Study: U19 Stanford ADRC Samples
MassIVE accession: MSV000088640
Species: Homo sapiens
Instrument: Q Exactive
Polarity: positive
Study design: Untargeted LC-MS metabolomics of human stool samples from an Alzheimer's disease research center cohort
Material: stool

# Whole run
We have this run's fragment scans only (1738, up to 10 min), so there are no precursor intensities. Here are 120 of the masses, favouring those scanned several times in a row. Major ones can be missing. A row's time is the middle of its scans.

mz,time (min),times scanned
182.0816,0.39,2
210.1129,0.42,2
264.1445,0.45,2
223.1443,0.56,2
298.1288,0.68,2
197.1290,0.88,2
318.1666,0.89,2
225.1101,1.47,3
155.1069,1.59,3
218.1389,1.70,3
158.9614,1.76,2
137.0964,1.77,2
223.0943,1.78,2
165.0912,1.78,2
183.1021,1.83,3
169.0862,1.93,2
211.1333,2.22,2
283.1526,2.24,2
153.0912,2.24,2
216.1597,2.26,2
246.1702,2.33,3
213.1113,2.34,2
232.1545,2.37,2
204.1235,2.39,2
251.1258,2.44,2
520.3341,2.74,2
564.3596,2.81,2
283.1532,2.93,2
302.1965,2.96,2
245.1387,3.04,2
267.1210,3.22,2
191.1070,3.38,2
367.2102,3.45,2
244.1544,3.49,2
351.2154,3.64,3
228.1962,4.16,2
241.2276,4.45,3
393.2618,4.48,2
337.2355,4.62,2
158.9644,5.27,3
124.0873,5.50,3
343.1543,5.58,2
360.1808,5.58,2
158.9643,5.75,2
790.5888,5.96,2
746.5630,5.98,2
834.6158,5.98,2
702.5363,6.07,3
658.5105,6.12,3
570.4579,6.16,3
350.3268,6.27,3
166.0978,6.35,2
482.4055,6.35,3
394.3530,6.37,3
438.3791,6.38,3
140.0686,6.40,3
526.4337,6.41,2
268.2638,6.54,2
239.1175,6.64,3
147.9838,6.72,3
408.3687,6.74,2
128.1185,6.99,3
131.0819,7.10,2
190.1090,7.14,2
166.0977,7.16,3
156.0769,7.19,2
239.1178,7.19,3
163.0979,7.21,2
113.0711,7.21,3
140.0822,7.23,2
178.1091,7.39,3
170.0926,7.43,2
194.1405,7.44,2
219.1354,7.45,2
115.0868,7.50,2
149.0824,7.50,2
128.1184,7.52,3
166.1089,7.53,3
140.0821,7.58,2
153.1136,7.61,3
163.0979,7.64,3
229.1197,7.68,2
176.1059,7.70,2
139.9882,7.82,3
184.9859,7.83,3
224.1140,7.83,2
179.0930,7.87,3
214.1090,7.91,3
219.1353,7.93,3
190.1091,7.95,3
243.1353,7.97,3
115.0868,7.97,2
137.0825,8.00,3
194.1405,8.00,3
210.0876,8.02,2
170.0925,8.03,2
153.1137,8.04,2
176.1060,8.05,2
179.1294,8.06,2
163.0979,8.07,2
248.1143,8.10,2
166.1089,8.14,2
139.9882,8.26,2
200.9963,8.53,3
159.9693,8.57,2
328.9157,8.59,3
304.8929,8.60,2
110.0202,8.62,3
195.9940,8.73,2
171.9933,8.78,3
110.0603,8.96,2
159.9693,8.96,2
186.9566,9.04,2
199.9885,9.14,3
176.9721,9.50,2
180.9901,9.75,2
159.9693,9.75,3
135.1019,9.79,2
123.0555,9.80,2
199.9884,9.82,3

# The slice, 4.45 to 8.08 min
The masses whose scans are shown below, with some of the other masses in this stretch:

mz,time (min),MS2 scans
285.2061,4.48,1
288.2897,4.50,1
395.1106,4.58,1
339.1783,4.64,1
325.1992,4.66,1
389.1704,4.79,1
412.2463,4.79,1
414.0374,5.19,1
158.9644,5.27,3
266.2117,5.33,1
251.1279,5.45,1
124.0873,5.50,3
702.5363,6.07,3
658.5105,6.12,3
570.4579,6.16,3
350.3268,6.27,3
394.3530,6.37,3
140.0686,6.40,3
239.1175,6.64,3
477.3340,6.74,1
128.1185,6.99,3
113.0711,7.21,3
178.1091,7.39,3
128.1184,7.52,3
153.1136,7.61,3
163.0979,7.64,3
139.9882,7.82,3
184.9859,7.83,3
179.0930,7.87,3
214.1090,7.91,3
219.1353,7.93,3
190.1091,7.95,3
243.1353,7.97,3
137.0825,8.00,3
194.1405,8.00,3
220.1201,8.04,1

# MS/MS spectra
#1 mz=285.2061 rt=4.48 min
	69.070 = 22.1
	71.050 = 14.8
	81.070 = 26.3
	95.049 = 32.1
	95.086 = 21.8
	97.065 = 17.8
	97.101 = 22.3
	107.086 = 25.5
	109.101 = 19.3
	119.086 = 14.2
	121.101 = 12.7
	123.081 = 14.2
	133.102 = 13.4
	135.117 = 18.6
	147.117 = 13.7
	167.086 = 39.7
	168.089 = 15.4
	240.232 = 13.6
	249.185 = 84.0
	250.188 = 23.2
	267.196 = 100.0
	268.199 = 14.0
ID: Likely formula C16H28O4 ([M+H]+, ion C16H29O4+). Estimated probability 0.76.
Fragment ions: 267.196 C16H27O3+ loss of H2O; 249.185 C16H25O2+ loss of 2 H2O; 147.117 C11H15+; 135.117 C10H15+; 133.102 C10H13+; 123.081 C8H11O+; 121.101 C9H13+; 119.086 C9H11+; 109.101 C8H13+; 107.086 C8H11+; 97.101 C7H13+; 97.065 C6H9O+; 95.086 C7H11+; 95.049 C6H7O+; 81.070 C6H9+; 71.050 C4H7O+; 69.070 C5H9+

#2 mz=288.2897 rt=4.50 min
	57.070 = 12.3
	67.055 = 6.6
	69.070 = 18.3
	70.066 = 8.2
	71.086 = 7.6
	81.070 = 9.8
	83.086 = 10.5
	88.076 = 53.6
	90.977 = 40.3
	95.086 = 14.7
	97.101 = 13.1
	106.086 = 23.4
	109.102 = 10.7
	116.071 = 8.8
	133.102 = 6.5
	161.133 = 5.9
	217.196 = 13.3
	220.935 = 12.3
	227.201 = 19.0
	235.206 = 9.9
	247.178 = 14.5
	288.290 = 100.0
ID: Tentative composition C17H38NO2+. Estimated probability 0.87.
Fragment ions: 288.290 precursor; 109.102 C8H13+; 97.101 C7H13+; 95.086 C7H11+; 83.086 C6H11+; 81.070 C6H9+; 71.086 C5H11+; 69.070 C5H9+; 67.055 C5H7+; 57.070 C4H9+

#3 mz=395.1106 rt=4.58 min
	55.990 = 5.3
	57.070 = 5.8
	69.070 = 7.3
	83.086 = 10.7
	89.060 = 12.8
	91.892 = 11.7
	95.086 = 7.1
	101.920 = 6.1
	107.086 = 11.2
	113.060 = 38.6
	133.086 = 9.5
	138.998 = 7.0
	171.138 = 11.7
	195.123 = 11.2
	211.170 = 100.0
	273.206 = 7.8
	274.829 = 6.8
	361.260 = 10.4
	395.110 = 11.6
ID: Ranked ion formulas (unconfirmed): C15H24O10P+, score 0.64. If right, neutral C15H23O10P, [M+H]+. If C15H24O10P+: peaks explained: 211.170 C13H23O2+, 195.123 C8H19O5+, 171.138 C10H19O2+, 133.086 C6H13O3+, 113.060 C6H9O2+, 107.086 C8H11+, 95.086 C7H11+, 89.060 C4H9O2+, 83.086 C6H11+, 69.070 C5H9+, 57.070 C4H9+.

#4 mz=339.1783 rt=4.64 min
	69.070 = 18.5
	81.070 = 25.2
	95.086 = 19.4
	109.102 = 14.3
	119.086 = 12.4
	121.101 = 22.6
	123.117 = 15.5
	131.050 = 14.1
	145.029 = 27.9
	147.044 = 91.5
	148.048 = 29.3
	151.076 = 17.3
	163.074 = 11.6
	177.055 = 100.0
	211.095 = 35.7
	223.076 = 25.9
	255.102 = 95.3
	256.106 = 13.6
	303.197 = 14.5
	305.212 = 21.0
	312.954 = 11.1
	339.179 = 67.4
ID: Tentative composition C16H28NaO6+. This ion alone may not settle the call. Estimated probability 0.78.
Fragment ions: 339.179 precursor; 211.095 C9H16NaO4+; 177.055 C10H9O3+; 163.074 C8H12NaO2+; 151.076 C9H11O2+; 147.044 C9H7O2+; 145.029 C9H5O2+; 131.050 C9H7O+; 123.117 C9H15+; 121.101 C9H13+; 119.086 C9H11+; 109.102 C8H13+; 95.086 C7H11+; 81.070 C6H9+; 69.070 C5H9+

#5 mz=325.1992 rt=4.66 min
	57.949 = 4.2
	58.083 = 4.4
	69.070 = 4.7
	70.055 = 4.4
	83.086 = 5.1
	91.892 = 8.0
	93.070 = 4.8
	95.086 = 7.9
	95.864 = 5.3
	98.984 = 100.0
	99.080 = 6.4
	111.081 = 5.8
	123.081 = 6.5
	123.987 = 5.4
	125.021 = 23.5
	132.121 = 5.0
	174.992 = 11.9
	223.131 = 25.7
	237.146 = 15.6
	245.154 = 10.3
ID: By mass alone: 123.081 C8H11O+, 111.081 C7H11O+, 99.080 C6H11O+, 95.086 C7H11+, 83.086 C6H11+.

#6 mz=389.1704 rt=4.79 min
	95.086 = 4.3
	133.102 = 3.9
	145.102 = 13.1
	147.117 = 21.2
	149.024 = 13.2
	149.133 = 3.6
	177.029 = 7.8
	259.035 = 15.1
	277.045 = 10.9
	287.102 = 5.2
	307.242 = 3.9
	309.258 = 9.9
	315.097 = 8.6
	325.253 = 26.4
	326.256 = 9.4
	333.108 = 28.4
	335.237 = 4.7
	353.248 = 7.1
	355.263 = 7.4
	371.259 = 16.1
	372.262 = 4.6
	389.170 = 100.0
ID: Likely formula C16H31O7P ([M+Na]+, ion C16H31NaO7P+). Estimated probability 0.86. Class: Organic phosphonic acids and derivatives. This ion alone may not settle the call.
Fragment ions: 389.170 precursor; 333.108 C12H23NaO7P+ loss of C4H8; 315.097 C12H21NaO6P+ loss of C4H10O; 287.102 C11H21NaO5P+; 277.045 C8H15NaO7P+; 259.035 C8H13NaO6P+; 177.029 C4H11NaO4P+; 149.133 C11H17+; 149.024 C8H5O3+; 147.117 C11H15+; 145.102 C11H13+; 133.102 C10H13+; 95.086 C7H11+

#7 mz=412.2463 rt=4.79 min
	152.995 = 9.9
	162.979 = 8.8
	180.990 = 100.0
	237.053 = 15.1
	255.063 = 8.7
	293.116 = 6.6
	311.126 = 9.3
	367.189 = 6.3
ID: Likely formula C18H35O7P ([M+NH4]+, ion C18H39NO7P+). Estimated probability 0.80.
Fragment ions: 367.189 C16H32O7P+ loss of C2H7N; 311.126 C12H24O7P+; 255.063 C8H16O7P+; 180.990 C4H6O6P+; 162.979 C4H4O5P+; 152.995 C3H6O5P+

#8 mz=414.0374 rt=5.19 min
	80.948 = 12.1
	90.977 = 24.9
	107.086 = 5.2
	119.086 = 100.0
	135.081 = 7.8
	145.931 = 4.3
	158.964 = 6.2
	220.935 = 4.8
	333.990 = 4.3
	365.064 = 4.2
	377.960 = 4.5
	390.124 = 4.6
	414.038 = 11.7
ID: By mass alone: 135.081 C9H11O+, 119.086 C9H11+, 107.086 C8H11+.

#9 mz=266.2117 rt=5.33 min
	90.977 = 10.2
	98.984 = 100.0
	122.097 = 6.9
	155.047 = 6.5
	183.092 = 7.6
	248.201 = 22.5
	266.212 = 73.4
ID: Tentative composition C16H28NO2+. This spectrum alone may not be enough to confirm it. Some main peaks are unassigned, so the spectrum may be mixed.

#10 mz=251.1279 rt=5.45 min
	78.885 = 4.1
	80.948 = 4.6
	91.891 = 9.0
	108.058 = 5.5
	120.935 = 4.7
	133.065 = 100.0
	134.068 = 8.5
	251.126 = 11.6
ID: Likely formula C14H18O4 ([M+H]+, ion C14H19O4+). Estimated probability 0.88.
Candidates for C14H18O4 [M+H]+, with the chance of each: Cinoxate, CCOCCOC(=O)C=Cc1ccc(OC)cc1: 48%; none of these: 52%
Fragment ions: 251.126 precursor; 133.065 C9H9O+

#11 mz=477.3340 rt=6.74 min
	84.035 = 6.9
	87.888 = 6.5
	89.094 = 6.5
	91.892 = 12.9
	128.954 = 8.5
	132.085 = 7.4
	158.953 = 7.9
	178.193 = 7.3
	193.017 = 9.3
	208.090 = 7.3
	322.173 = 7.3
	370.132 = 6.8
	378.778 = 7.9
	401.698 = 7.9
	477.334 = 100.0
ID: The ion is C30H46NaO3+. This ion alone may not settle the call.

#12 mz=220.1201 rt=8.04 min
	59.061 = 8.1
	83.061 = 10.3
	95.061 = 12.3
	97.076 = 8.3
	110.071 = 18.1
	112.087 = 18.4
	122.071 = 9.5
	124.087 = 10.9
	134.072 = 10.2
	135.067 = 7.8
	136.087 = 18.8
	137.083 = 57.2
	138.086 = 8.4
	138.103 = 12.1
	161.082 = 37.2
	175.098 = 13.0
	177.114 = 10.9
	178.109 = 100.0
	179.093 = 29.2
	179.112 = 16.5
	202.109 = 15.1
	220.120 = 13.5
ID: Tentative composition C10H14N5O+. Estimated probability 0.69.
Fragment ions: 220.120 precursor; 202.109 C10H12N5+ loss of H2O; 179.093 C8H11N4O+ loss of C2H3N; 178.109 C8H12N5+ loss of C2H2O; 175.098 C9H11N4+ loss of CH3NO; 161.082 C8H9N4+ loss of C2H5NO; 138.103 C7H12N3+ loss of C3H2N2O; 137.083 C6H9N4+ loss of C4H5NO; 136.087 C7H10N3+ loss of C3H4N2O; 135.067 C6H7N4+ loss of C4H7NO; 134.072 C7H8N3+ loss of C3H6N2O; 124.087 C6H10N3+ loss of C4H4N2O; 122.071 C6H8N3+ loss of C4H6N2O; 112.087 C5H10N3+; 110.071 C5H8N3+; 97.076 C5H9N2+; 95.061 C5H7N2+; 83.061 C4H7N2+; 59.061 C2H7N2+

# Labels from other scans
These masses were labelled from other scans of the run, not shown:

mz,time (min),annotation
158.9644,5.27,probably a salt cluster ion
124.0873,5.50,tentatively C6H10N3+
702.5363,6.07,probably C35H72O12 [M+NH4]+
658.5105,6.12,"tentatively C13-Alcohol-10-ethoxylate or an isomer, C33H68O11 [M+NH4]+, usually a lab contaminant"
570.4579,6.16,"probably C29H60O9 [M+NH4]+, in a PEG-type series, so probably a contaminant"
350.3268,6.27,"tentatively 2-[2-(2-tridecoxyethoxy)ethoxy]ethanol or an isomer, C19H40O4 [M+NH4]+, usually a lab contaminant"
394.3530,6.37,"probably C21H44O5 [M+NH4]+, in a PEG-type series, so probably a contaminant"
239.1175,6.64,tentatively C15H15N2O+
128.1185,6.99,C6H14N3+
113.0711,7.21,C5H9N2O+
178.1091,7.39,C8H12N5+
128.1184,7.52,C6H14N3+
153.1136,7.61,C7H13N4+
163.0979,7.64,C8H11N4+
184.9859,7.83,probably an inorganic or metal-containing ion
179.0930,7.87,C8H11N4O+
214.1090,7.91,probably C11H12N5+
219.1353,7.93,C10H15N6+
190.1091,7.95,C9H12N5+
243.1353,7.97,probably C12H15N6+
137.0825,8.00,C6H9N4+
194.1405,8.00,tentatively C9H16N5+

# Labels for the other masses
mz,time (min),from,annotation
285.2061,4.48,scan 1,probably C16H28O4 [M+H]+
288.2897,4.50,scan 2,tentatively C17H38NO2+
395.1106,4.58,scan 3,unassigned
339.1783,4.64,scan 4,tentatively C16H28NaO6+
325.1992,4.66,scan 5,unassigned
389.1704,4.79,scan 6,probably C16H31O7P [M+Na]+
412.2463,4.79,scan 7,probably C18H35O7P [M+NH4]+
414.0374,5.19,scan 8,unassigned
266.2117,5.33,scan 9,tentatively C16H28NO2+ (the spectrum may be mixed)
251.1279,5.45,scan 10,probably C14H18O4 [M+H]+
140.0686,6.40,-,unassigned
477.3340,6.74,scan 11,probably C30H46NaO3+
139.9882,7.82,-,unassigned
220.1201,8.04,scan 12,tentatively C10H14N5O+